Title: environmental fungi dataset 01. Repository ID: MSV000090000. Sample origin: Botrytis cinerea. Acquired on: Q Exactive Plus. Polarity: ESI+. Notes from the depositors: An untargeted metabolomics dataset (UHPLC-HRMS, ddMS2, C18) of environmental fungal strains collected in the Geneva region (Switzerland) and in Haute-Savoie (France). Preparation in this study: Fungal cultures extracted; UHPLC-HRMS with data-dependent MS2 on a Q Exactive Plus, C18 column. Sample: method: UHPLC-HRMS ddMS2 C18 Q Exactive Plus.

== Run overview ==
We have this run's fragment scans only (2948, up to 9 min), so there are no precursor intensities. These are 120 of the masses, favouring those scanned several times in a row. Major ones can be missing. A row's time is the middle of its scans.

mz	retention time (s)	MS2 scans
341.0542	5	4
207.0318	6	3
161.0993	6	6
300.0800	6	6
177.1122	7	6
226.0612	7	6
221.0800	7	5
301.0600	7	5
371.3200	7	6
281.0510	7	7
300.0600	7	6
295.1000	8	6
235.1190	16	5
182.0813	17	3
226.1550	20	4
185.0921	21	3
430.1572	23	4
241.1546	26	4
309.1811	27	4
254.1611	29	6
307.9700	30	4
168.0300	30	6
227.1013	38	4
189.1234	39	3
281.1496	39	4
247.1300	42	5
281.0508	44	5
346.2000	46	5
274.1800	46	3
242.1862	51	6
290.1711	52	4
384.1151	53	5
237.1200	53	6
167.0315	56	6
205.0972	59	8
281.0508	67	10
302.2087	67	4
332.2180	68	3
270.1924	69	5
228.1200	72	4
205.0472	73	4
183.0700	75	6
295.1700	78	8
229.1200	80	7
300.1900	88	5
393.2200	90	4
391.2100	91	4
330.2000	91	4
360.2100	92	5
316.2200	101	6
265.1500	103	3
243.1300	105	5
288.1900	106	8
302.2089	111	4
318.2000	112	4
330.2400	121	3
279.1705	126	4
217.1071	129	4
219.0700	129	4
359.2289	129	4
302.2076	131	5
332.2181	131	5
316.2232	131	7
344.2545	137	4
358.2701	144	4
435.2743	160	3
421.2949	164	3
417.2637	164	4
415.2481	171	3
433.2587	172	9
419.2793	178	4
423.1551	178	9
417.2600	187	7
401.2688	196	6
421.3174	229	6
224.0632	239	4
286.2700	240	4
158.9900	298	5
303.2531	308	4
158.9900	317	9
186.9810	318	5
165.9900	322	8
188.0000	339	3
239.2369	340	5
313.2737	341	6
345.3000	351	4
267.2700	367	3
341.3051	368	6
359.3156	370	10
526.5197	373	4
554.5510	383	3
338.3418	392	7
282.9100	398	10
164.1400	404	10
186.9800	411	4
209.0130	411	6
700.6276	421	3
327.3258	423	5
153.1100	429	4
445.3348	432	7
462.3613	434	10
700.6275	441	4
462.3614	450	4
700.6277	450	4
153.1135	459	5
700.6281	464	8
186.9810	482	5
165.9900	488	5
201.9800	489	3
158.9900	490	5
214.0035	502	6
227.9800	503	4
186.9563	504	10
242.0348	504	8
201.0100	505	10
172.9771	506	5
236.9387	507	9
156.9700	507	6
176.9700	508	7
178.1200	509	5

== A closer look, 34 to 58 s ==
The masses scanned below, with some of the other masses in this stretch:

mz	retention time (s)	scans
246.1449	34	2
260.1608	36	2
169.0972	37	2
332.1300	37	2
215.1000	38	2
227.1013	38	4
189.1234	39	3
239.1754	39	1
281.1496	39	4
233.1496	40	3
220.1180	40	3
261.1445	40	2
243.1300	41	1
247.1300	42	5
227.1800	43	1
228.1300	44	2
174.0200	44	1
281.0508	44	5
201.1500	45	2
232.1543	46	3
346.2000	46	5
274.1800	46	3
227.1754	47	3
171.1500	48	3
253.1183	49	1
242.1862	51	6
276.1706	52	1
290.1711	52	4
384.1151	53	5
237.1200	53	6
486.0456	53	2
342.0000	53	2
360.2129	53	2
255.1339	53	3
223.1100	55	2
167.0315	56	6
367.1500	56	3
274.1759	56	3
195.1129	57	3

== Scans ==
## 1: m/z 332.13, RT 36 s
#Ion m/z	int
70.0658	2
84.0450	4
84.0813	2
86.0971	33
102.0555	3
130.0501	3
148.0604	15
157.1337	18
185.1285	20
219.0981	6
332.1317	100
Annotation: Small ions: 148.0604 C5H10NO4+, 130.0501 C5H8NO3+, 102.0555 C4H8NO2+, 86.0971 C5H12N+, 84.0450 C4H6NO+. Possible markers: 86.0971 (leucine or isoleucine immonium).

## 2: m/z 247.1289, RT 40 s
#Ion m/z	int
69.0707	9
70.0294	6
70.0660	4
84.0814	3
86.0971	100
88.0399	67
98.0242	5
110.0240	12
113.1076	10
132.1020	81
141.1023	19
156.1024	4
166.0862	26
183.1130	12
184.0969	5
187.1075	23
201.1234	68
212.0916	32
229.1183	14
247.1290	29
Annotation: The precursor loses CH2O2 (formic acid (or H2O + CO)) to 201.1234. Characteristic ions: 86.0971 leucine/isoleucine immonium. aspartylleucine, C10H18N2O5, [M+H]+, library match (level 2). SMILES CC(C)CC(NC(=O)C(N)CC(=O)O)C(=O)O No standard was run, so an isomer is possible. (Organic acids and derivatives > Carboxylic acids and derivatives)

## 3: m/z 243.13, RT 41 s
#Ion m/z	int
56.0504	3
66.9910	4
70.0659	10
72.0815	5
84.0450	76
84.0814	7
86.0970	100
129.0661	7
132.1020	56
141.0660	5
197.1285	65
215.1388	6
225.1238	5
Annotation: Small ions: 132.1020 C6H14NO2+, 86.0970 C5H12N+, 84.0814 C5H10N+, 84.0450 C4H6NO+. Possible markers: 86.0970 (leucine or isoleucine immonium), 84.0450 (glutamate or glutamine fragment).

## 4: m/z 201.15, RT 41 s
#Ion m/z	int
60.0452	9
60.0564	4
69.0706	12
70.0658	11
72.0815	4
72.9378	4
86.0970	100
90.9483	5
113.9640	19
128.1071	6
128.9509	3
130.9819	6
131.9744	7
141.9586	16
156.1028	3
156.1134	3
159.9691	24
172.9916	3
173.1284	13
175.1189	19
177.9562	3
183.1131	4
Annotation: No annotation.

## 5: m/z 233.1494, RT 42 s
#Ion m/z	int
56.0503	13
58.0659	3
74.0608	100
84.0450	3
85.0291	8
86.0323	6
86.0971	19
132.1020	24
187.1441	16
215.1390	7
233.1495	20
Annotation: Peaks explained: 132.1020 C6H14NO2+, 74.0608 C3H8NO+. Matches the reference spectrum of Threonylleucine. Formula C10H20N2O4, ion [M+H]+, structure CC(C)CC(NC(=O)C(N)C(C)O)C(=O)O. Regioisomers cannot be ruled out by MS2.

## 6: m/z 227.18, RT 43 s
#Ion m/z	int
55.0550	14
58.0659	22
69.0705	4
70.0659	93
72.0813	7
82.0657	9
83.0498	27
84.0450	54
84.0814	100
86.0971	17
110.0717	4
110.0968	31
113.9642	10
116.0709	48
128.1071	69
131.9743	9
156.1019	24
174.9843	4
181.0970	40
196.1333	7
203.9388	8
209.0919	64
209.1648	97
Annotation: Unassigned.

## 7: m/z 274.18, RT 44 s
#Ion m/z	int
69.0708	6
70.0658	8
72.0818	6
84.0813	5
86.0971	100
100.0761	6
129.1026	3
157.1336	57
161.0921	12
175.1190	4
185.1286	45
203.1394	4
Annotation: Small ions: 100.0761 C5H10NO+, 86.0971 C5H12N+. Possible markers: 86.0971 (leucine or isoleucine immonium).

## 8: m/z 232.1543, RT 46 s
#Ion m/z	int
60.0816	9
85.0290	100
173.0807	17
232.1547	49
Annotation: Assigned ions: 173.0807 C8H13O4+, 85.0290 C4H5O2+, 60.0816 C3H10N+. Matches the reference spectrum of CAR 4:0: C11H22NO4, ion [M]+. The spectrum gives chain length, not branching or attachment site. Belongs to acylcarnitine.

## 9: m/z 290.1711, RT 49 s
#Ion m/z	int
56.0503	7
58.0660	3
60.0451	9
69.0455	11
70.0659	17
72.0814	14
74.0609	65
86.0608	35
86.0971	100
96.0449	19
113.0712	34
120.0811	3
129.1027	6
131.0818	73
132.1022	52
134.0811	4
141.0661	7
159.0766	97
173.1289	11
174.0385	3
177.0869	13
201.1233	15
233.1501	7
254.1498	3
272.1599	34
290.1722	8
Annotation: Small ions: 159.0766 C6H11N2O3+, 132.1022 C6H14NO2+, 131.0818 C5H11N2O2+, 113.0712 C5H9N2O+, 96.0449 C5H6NO+.

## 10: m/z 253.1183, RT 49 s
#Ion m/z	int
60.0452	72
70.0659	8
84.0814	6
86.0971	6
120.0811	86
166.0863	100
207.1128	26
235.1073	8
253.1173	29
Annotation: Fragments: 166.0863 C9H12NO2+, 120.0811 C8H10N+. Ser-phe, C12H16N2O4, [M+H]+, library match (level 2). SMILES NC(CO)C(=O)NC(Cc1ccccc1)C(=O)O

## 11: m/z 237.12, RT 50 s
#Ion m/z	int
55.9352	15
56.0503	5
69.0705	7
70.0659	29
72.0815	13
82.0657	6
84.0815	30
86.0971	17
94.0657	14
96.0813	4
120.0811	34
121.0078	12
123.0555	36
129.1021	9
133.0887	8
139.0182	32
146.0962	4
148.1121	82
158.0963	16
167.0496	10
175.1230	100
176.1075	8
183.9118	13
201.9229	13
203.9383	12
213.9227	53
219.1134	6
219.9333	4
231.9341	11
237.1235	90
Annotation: Small ions: 129.1021 C6H13N2O+, 94.0657 C6H8N+, 82.0657 C5H8N+, 69.0705 C5H9+.

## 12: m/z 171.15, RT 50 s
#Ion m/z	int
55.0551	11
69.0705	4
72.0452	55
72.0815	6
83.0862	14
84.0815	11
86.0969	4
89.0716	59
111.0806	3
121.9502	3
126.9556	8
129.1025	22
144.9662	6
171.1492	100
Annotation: Small ions: 129.1025 C6H13N2O+, 111.0806 C7H11O+, 89.0716 C3H9N2O+, 86.0969 C5H12N+.

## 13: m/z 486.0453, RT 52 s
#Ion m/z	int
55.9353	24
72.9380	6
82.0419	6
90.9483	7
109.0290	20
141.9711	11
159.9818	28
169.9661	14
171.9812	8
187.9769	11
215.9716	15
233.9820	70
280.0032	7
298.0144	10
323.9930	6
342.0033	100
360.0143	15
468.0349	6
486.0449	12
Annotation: Probably not a sample metabolite as such: iron adduct ion, FeC18H22O12+.

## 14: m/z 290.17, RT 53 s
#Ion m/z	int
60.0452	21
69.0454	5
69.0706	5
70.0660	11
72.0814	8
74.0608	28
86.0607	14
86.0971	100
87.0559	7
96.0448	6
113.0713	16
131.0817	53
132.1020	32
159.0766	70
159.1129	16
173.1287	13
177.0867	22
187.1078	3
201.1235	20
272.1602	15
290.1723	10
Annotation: Small ions: 159.1129 C7H15N2O2+, 159.0766 C6H11N2O3+, 132.1020 C6H14NO2+, 131.0817 C5H11N2O2+, 86.0971 C5H12N+. Possible markers: 86.0971 (leucine or isoleucine immonium).

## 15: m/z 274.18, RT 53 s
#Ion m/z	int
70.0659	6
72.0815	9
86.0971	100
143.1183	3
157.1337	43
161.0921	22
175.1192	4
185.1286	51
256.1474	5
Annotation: Small ions: 86.0971 C5H12N+. Possible markers: 86.0971 (leucine or isoleucine immonium).

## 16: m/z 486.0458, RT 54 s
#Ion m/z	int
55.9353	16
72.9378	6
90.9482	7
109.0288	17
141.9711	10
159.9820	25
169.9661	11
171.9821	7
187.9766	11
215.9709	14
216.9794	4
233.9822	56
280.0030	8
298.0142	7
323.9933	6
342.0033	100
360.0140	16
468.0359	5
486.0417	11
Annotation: Probably not a sample metabolite as such: iron adduct ion, FeC18H22O12+.

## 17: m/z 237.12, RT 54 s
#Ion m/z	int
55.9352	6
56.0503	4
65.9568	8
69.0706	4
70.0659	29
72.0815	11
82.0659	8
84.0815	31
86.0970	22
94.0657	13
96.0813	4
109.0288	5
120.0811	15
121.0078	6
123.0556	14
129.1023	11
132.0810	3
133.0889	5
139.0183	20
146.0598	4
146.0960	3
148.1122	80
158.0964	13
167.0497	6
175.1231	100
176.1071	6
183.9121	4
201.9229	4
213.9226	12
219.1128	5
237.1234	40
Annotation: Small ions: 129.1023 C6H13N2O+, 94.0657 C6H8N+, 86.0970 C5H12N+. Possible markers: 86.0970 (leucine or isoleucine immonium).

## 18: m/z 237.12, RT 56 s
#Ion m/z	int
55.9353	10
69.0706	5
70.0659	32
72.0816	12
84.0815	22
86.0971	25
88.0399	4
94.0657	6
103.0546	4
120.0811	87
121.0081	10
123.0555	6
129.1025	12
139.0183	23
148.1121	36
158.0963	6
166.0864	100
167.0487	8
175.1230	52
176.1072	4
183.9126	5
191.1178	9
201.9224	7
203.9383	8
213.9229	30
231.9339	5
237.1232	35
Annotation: Small ions: 129.1025 C6H13N2O+, 94.0657 C6H8N+, 86.0971 C5H12N+. Possible markers: 86.0971 (leucine or isoleucine immonium).

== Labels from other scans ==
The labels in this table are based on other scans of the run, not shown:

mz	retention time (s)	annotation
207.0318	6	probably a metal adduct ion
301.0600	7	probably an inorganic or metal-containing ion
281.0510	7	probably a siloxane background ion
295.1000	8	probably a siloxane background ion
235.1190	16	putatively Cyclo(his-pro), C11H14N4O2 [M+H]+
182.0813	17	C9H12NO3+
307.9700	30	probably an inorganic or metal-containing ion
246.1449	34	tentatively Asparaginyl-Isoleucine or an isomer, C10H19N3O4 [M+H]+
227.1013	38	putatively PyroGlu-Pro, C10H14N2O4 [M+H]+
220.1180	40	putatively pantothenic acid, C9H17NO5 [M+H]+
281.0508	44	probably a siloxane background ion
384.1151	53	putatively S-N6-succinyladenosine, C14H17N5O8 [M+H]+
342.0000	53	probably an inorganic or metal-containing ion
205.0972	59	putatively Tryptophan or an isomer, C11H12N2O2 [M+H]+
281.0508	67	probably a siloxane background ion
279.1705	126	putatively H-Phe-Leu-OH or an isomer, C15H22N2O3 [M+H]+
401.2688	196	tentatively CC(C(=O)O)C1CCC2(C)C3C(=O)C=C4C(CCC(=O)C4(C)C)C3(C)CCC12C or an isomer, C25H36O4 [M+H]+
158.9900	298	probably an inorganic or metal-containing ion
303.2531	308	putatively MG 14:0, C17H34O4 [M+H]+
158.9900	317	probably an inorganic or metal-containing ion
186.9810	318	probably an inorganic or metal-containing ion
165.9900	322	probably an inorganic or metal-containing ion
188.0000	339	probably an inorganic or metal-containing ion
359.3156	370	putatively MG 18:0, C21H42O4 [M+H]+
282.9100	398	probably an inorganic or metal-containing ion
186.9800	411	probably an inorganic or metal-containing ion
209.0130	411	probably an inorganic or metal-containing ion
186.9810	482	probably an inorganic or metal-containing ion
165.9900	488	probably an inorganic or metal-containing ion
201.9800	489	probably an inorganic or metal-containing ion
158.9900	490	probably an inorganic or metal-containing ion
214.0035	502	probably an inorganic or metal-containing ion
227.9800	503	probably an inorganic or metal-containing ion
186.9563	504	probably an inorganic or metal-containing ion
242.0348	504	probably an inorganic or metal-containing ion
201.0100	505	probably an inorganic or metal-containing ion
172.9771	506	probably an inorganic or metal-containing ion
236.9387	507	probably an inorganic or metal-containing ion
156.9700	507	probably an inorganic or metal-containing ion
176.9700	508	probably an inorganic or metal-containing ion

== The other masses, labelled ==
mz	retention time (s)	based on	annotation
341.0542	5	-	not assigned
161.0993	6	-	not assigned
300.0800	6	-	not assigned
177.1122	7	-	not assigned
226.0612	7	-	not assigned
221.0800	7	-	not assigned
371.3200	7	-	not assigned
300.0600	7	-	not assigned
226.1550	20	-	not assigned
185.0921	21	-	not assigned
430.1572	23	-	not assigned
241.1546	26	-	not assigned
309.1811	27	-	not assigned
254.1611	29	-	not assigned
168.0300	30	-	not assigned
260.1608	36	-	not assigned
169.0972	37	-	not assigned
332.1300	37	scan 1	not assigned
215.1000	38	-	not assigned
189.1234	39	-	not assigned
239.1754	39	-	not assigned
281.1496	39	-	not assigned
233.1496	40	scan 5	putatively Threonylleucine or an isomer, C10H20N2O4 [M+H]+
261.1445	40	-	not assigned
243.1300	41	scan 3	not assigned
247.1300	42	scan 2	putatively aspartylleucine or an isomer, C10H18N2O5 [M+H]+
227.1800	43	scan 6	not assigned
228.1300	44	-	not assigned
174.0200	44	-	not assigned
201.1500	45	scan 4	not assigned
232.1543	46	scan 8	putatively CAR 4:0, C11H22NO4 [M]+
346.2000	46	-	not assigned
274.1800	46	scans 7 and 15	not assigned
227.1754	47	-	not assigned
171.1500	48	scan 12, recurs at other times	not assigned (perhaps background, or a peak's tail)
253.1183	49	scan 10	putatively Ser-phe, C12H16N2O4 [M+H]+
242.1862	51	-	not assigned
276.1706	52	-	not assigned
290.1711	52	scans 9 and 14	not assigned
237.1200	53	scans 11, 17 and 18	not assigned
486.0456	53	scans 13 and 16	probably an iron adduct ion
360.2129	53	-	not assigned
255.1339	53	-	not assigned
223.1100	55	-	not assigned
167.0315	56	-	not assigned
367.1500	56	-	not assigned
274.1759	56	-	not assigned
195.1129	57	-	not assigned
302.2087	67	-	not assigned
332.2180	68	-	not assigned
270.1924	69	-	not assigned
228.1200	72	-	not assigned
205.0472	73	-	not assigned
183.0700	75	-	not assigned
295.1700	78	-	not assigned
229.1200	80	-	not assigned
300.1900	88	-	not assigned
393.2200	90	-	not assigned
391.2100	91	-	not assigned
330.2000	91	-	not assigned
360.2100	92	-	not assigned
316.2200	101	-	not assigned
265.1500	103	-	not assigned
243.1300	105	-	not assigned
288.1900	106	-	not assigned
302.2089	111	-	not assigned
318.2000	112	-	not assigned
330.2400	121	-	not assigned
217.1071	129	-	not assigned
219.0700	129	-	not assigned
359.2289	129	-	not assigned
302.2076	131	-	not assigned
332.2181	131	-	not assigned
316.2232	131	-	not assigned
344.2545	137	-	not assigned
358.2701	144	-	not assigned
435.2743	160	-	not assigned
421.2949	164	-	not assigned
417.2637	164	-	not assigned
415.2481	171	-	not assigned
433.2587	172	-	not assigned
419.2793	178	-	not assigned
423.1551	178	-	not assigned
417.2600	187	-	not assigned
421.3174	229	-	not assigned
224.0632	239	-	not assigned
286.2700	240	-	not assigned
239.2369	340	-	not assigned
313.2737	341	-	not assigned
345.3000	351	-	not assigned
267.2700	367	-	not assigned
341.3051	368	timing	probably [M+H-H2O]+ of the molecule that gives 359.3156 (putatively MG 18:0)
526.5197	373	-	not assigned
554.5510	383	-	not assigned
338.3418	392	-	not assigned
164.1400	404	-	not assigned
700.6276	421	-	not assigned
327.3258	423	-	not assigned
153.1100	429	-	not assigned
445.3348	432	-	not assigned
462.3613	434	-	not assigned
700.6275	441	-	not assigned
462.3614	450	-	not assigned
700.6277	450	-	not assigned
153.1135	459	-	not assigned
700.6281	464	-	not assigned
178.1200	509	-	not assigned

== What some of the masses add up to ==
- At 370 s, 2 masses probably come from one molecule, putatively MG 18:0 (C21H42O4): 359.3156 [M+H]+ and 341.3051 [M+H-H2O]+.